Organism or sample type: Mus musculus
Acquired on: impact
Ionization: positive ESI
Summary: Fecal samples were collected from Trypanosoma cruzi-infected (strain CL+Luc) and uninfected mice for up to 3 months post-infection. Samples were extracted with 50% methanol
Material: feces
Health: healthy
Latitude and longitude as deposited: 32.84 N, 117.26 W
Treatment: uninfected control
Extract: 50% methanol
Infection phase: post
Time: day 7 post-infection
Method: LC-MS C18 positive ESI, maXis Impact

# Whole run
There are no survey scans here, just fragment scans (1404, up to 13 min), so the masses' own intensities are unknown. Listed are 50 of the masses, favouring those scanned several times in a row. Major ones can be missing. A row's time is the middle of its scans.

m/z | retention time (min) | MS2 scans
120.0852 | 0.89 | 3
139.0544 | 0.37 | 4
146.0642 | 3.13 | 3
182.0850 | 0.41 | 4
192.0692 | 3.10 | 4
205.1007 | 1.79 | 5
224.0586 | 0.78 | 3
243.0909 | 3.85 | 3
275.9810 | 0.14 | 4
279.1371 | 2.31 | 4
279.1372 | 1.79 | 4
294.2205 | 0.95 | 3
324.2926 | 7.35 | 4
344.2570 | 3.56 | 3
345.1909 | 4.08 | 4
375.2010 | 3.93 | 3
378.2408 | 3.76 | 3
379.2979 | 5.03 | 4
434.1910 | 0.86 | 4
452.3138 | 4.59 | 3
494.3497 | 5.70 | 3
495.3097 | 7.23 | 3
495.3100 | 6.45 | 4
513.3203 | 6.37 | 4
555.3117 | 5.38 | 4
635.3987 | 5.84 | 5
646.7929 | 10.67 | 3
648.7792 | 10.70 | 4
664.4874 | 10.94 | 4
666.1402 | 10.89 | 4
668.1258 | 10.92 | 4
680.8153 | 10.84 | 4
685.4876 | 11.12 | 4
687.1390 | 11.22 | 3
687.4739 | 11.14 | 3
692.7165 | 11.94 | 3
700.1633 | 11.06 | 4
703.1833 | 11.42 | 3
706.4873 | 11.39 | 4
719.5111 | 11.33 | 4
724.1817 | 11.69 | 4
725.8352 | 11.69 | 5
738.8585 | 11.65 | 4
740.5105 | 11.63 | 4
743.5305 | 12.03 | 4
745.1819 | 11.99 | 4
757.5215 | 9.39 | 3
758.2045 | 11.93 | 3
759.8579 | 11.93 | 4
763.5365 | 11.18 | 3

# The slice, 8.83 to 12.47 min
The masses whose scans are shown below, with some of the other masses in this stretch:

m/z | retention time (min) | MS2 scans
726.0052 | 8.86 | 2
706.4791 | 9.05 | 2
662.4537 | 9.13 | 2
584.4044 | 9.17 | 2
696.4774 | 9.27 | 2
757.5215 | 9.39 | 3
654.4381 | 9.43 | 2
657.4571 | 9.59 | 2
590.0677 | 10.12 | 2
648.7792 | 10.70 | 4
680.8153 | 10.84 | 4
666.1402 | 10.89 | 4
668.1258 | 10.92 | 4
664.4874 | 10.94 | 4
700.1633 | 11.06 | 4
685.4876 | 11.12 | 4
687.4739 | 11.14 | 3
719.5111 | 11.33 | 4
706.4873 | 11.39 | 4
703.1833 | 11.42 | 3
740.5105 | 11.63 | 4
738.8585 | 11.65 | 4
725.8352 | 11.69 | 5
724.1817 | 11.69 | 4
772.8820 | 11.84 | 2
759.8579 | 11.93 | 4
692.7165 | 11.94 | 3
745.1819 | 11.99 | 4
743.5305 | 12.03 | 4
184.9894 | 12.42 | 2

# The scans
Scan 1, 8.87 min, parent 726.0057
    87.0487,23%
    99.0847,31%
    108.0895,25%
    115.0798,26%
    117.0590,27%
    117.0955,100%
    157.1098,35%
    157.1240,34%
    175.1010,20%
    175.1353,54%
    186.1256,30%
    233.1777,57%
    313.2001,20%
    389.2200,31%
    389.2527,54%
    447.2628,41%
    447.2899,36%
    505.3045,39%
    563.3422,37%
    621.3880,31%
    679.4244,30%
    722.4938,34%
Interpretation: No confident formula. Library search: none.

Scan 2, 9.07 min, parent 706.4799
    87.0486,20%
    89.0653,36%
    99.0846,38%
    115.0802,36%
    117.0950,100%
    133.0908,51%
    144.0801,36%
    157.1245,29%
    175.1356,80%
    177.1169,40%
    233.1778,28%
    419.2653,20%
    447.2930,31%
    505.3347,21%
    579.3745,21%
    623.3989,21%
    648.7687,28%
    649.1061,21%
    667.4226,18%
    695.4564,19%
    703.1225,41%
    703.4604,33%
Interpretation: Tentative composition C36H68NO12+. This spectrum alone may not be enough to confirm it.

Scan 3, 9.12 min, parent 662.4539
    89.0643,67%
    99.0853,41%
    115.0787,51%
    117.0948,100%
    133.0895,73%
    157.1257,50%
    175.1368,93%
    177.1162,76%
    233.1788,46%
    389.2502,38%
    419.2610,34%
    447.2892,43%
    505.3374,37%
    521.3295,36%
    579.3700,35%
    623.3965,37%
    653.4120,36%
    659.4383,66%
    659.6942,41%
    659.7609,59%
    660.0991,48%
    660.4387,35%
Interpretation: Tentative composition C34H64NO11+. This spectrum alone may not be enough to confirm it. Some main peaks are unassigned, so the spectrum may be mixed.

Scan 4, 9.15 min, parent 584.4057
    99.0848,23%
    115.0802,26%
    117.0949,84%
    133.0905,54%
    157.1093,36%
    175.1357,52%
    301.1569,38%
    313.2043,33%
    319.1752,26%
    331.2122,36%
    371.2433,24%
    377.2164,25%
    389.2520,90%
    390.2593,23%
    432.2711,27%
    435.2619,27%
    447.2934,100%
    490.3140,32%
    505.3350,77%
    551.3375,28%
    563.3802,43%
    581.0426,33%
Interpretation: Tentative composition C28H58NO11+. This spectrum alone may not be enough to confirm it. Some main peaks are unassigned, so the spectrum may be mixed.

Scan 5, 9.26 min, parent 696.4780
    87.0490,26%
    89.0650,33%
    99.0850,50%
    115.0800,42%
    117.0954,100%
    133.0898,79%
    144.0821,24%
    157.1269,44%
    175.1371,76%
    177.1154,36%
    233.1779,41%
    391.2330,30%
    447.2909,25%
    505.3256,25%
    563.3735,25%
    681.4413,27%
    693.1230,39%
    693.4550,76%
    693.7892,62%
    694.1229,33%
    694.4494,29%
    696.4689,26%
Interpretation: No confident formula. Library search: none.

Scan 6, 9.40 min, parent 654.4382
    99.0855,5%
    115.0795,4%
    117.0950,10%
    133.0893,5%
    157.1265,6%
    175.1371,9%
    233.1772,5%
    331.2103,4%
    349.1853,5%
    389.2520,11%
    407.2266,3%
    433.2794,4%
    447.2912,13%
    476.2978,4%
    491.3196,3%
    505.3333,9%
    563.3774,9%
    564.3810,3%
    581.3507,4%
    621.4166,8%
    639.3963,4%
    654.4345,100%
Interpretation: Losses from the precursor: C3H9NO2 to 563.3774. No confident formula. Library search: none.

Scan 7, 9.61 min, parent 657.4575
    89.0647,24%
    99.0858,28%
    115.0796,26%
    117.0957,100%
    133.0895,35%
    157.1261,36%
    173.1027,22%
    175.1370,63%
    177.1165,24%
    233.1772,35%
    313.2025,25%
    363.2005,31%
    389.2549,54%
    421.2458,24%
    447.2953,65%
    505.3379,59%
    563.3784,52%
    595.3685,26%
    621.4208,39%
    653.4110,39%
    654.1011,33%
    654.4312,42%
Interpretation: Tentative composition C34H66NaO10+. This spectrum alone may not be enough to confirm it. Some main peaks are unassigned, so the spectrum may be mixed.

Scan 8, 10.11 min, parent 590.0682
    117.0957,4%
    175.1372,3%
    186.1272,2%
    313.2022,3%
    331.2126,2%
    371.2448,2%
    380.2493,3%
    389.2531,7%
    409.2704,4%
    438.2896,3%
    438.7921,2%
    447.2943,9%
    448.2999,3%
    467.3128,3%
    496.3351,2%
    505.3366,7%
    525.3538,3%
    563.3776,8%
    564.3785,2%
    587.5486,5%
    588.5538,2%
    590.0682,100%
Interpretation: Reads as inorganic or metal-containing ion. This scan alone may not settle the call.

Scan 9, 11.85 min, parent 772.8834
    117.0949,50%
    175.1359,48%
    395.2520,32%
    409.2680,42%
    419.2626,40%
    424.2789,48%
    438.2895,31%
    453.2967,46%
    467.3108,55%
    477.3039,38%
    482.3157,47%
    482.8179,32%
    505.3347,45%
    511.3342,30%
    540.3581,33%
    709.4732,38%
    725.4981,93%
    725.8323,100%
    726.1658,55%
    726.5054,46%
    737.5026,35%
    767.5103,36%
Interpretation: No confident formula. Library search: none.

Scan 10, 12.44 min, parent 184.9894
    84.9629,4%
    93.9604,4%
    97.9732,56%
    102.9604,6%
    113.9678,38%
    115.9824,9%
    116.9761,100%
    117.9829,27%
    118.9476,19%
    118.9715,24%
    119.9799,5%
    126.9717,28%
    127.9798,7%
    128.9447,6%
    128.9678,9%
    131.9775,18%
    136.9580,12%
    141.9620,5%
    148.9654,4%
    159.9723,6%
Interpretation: Reads as inorganic or metal-containing ion.

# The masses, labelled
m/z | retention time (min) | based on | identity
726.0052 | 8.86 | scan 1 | unknown
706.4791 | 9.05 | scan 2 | tentatively C36H68NO12+
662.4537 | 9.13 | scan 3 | tentatively C34H64NO11+ (the spectrum may be mixed)
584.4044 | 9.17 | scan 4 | tentatively C28H58NO11+ (the spectrum may be mixed)
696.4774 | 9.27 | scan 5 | unknown
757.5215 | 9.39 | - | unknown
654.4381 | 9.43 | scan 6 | unknown
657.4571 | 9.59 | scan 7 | tentatively C34H66NaO10+ (the spectrum may be mixed), in a PEG-type series, so probably a contaminant
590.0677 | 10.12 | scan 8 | probably an inorganic or metal-containing ion
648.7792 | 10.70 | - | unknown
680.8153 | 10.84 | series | likely an ethoxylated polymer, one of a series with steps of C2H4O
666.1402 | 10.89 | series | likely an ethoxylated polymer, one of a series with steps of C2H4O
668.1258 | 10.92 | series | likely an ethoxylated polymer, one of a series with steps of C2H4O
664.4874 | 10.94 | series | likely an ethoxylated polymer, one of a series with steps of C2H4O
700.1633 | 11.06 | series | likely an ethoxylated polymer, one of a series with steps of C2H4O
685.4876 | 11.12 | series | likely an ethoxylated polymer, one of a series with steps of C2H4O
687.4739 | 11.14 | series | likely an ethoxylated polymer, one of a series with steps of C2H4O
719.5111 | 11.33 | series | likely an ethoxylated polymer, one of a series with steps of C2H4O
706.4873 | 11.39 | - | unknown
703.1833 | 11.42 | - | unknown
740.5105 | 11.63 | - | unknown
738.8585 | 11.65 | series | likely an ethoxylated polymer, one of a series with steps of C2H4O
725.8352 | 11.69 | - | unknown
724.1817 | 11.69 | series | likely an ethoxylated polymer, one of a series with steps of C2H4O
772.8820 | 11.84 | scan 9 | unknown
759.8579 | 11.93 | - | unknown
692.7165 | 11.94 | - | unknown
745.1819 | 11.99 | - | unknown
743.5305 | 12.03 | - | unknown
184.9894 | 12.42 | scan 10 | probably an inorganic or metal-containing ion